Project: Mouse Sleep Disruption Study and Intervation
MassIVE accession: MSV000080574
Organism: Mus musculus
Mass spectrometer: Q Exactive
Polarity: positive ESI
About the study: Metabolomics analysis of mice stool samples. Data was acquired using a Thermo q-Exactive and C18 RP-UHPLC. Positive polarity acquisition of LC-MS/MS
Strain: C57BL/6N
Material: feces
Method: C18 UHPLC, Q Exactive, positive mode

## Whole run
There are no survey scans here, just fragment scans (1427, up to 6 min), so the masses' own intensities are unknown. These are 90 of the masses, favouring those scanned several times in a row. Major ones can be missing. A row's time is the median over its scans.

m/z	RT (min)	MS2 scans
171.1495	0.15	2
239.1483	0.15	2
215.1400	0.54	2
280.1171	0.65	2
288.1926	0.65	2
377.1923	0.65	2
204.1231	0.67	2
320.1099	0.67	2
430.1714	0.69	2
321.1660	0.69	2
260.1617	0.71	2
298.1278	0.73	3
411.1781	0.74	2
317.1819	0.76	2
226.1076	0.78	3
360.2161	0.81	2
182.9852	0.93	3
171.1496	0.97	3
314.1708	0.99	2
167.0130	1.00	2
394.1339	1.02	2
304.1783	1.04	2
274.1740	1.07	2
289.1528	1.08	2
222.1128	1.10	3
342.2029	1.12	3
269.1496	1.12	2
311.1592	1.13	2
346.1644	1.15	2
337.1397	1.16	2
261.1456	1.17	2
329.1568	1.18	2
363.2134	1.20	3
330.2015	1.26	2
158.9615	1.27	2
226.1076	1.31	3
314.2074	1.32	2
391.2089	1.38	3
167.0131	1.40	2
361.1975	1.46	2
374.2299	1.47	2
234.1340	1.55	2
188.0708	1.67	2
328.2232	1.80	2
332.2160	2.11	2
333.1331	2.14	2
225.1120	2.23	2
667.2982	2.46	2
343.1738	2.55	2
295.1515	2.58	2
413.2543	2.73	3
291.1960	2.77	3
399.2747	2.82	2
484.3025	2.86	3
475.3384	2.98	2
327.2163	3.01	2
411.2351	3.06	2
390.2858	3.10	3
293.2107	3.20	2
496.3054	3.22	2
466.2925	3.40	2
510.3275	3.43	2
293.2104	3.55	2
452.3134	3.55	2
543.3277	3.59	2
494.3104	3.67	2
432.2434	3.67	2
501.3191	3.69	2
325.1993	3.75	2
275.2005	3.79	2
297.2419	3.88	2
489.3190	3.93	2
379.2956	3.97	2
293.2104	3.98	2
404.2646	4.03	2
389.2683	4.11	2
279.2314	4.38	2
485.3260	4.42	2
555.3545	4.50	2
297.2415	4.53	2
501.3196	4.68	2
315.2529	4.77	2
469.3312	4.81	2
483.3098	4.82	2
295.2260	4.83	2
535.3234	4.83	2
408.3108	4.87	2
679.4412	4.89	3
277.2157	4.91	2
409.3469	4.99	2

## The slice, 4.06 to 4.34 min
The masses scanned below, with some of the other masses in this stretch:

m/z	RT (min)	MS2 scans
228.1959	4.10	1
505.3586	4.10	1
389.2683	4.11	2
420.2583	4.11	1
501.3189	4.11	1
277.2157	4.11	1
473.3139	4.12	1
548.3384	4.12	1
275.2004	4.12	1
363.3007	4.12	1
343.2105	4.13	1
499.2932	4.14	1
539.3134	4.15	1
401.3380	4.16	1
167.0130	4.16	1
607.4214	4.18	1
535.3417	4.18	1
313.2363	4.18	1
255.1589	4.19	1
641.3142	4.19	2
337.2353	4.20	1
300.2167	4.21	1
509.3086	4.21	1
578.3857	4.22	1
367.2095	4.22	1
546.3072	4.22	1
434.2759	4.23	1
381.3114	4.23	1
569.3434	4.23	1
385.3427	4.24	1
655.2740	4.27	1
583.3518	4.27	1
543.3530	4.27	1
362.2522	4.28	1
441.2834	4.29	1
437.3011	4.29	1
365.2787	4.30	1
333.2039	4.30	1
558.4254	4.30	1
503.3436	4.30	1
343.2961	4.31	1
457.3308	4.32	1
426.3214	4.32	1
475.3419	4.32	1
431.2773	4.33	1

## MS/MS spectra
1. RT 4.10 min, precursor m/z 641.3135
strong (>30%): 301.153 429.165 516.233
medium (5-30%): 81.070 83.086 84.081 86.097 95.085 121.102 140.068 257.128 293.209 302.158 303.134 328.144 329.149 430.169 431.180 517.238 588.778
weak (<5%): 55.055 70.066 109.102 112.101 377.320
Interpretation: Low-mass fragments fit 95.085 C7H11+, 86.097 C5H12N+, 84.081 C5H10N+, 83.086 C6H11+, 81.070 C6H9+. No formula scored well. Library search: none.

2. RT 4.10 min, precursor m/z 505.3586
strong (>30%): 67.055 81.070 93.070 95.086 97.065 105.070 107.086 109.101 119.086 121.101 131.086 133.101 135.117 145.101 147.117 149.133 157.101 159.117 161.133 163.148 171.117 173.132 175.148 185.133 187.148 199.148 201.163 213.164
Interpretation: Low-mass fragments fit 159.117 C12H15+, 109.101 C8H13+, 107.086 C8H11+, 95.086 C7H11+, 81.070 C6H9+. Ranked ion formulas (unconfirmed): C36H45N2+ 0.08. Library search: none.

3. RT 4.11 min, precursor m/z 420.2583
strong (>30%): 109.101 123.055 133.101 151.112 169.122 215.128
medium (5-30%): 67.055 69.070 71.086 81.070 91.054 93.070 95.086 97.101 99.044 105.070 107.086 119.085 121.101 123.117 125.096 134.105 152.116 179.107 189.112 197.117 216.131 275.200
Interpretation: Ion C20H38NO8+, likely [M+NH4]+ of C20H34O8; structure open. Confidence 0.92.

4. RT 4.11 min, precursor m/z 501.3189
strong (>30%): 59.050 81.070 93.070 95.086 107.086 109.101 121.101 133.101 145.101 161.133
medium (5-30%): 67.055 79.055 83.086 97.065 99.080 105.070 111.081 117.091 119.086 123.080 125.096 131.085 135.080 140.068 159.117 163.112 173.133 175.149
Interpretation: Low-mass fragments fit 107.086 C8H11+, 95.086 C7H11+, 93.070 C7H9+, 81.070 C6H9+, 59.050 C3H7O+. No formula scored well. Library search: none.

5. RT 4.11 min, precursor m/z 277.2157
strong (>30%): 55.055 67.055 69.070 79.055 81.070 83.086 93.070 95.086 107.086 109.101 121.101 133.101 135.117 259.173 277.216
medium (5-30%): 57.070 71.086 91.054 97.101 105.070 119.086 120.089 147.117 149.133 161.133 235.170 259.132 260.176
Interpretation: Neutral losses: C3H6 to 235.170. The ion is C18H29O2+. Confidence 1.00. Class: Fatty Acyls.

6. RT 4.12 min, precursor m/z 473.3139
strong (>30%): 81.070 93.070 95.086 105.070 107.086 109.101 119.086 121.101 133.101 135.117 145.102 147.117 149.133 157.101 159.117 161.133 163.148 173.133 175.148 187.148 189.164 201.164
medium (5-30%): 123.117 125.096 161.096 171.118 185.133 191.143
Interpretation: Level 4: C31H40N2O2 | [M+H]+.

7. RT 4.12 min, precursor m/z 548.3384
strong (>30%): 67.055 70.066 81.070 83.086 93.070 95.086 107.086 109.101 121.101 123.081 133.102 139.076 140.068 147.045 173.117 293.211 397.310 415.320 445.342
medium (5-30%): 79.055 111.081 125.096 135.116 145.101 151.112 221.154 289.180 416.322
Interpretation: Low-mass fragments fit 109.101 C8H13+, 95.086 C7H11+, 93.070 C7H9+, 81.070 C6H9+, 70.066 C4H8N+. No formula scored well. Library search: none.

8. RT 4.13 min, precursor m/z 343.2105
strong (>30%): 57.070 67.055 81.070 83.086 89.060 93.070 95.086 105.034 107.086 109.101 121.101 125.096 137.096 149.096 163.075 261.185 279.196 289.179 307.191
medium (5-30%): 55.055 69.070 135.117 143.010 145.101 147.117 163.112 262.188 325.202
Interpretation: Neutral losses: 3 H2O to 289.179, CH2O2 + H2O to 279.196. Ion C18H31O6+, likely [M+H]+ of C18H30O6; structure open. Confidence 0.75.

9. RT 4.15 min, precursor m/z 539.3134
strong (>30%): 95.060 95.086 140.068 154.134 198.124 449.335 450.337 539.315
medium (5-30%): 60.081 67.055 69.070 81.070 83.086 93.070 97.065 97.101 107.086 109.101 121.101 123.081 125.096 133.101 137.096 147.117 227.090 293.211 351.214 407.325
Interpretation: Low-mass fragments fit 154.134 C8H16N3+, 95.086 C7H11+, 95.060 C5H7N2+, 81.070 C6H9+, 60.081 C3H10N+. No formula scored well. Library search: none.

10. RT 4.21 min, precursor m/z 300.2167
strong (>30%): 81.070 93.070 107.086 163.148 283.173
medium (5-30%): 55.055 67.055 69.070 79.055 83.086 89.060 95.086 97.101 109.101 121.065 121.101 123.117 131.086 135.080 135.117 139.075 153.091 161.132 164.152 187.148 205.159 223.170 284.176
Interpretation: Ion C16H30NO4+, likely [M+NH4]+ of C16H26O4; structure open. Confidence 0.99.

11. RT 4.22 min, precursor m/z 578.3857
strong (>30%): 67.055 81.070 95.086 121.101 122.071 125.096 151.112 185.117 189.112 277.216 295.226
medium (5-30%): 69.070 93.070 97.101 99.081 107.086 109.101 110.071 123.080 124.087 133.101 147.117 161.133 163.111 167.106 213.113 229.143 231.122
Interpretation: Low-mass fragments fit 125.096 C8H13O+, 122.071 C6H8N3+, 95.086 C7H11+, 81.070 C6H9+, 67.055 C5H7+. No formula scored well. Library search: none.

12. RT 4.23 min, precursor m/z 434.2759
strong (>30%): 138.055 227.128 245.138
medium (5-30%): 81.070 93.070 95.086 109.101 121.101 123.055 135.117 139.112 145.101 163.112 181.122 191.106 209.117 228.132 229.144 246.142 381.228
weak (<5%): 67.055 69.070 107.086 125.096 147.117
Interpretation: The ion is C21H40NO8+. Confidence 0.91.

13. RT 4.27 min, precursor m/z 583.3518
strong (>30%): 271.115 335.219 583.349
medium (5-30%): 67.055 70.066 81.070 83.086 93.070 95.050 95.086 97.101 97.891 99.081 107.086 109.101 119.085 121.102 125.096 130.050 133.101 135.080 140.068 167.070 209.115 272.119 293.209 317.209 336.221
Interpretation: Low-mass fragments fit 107.086 C8H11+, 95.086 C7H11+, 81.070 C6H9+, 70.066 C4H8N+, 67.055 C5H7+. No formula scored well. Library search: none.

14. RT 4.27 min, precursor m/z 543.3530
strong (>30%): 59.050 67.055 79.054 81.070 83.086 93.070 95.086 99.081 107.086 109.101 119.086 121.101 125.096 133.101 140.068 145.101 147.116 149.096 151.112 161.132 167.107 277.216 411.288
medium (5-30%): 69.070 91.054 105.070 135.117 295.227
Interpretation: Low-mass fragments fit 149.096 C10H13O+, 109.101 C8H13+, 95.086 C7H11+, 81.070 C6H9+, 67.055 C5H7+. No formula scored well. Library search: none.

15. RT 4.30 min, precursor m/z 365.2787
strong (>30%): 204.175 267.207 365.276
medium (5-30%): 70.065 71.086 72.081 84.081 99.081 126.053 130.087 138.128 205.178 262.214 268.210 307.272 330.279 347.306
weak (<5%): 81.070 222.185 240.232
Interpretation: Tentatively Lauramidopropyl betaine, CCCCCCCCCCCC(=O)NCCC[N+](C)(C)CC(=O)[O-] or a related isomer (C19H38N2O3, [M+Na]+). Confidence 0.57.

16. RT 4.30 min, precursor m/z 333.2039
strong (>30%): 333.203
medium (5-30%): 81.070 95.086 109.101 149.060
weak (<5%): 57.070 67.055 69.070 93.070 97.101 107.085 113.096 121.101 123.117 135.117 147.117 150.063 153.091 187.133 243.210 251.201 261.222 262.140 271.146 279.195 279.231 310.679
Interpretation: Ion C18H30NaO4+, likely [M+Na]+ of C18H30O4; structure open. Confidence 0.74.

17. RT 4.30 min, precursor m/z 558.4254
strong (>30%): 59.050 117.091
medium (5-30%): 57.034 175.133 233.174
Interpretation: Likely PPG (9), CC(O)COC(C)COC(C)COC(C)COC(C)COC(C)COC(C)COC(C)COC(C)CO (C27H56O10, [M+NH4]+). Confidence 0.89. Class: Organooxygen compounds.
Structure candidates for C27H56O10 [M+NH4]+, most likely first: PPG (9), CC(O)COC(C)COC(C)COC(C)COC(C)COC(C)COC(C)COC(C)COC(C)CO, p=0.89; none of these, p=0.11

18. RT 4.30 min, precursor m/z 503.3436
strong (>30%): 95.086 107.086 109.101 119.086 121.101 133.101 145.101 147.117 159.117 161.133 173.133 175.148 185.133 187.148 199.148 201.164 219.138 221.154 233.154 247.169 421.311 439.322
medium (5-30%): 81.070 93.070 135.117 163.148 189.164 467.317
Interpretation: Low-mass fragments fit 173.133 C13H17+, 161.133 C12H17+, 145.101 C11H13+, 119.086 C9H11+, 95.086 C7H11+. No formula scored well. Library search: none.

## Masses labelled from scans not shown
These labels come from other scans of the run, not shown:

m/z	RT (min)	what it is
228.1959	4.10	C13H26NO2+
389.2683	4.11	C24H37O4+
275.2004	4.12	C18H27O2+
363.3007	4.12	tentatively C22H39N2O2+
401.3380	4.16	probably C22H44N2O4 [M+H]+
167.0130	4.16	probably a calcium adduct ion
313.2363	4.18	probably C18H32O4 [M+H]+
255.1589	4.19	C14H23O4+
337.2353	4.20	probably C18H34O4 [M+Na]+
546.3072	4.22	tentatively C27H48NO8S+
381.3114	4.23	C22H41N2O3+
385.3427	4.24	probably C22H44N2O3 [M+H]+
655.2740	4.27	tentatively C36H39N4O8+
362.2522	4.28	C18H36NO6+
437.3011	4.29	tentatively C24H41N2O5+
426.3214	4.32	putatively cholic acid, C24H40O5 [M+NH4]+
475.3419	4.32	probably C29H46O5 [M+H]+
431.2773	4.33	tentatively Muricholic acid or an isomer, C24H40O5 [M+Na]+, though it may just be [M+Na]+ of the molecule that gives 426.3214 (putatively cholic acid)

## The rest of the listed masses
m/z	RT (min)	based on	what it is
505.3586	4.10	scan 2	unknown
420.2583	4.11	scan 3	probably C20H34O8 [M+NH4]+
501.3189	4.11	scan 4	unknown
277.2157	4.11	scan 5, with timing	probably [M+H-2H2O]+ of the molecule that gives 313.2363 (C18H32O4)
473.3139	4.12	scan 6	probably C31H40N2O2 [M+H]+
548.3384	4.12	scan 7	unknown
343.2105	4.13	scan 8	probably C18H30O6 [M+H]+
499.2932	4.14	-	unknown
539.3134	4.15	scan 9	unknown
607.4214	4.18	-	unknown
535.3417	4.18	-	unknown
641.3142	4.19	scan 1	unknown
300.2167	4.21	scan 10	probably C16H26O4 [M+NH4]+
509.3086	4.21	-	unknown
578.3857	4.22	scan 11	unknown
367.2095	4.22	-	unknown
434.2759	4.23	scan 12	C21H40NO8+
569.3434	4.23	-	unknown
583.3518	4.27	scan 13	unknown
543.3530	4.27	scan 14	unknown
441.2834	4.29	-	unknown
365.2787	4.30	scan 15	tentatively Lauramidopropyl betaine or an isomer, C19H38N2O3 [M+Na]+, usually a lab contaminant
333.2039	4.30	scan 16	probably C18H30O4 [M+Na]+
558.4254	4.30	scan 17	likely PPG (9), C27H56O10 [M+NH4]+, usually a lab contaminant
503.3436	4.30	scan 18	unknown
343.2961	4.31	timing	probably [M+H]+ of the molecule that gives 365.2787 (tentatively Lauramidopropyl betaine or an isomer), usually a lab contaminant
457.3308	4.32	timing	probably [M+H-H2O]+ of the molecule that gives 475.3419 (C29H46O5)

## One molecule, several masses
- At 4.18 min, 2 masses probably come from one molecule, C18H32O4: 313.2363 [M+H]+ and 277.2157 [M+H-2H2O]+.
- At 4.30 min, 2 masses probably come from one molecule, tentatively Lauramidopropyl betaine or an isomer (C19H38N2O3), usually a lab contaminant: 365.2787 [M+Na]+ and 343.2961 [M+H]+.
- At 4.32 min, 2 masses probably come from one molecule, C29H46O5: 475.3419 [M+H]+ and 457.3308 [M+H-H2O]+.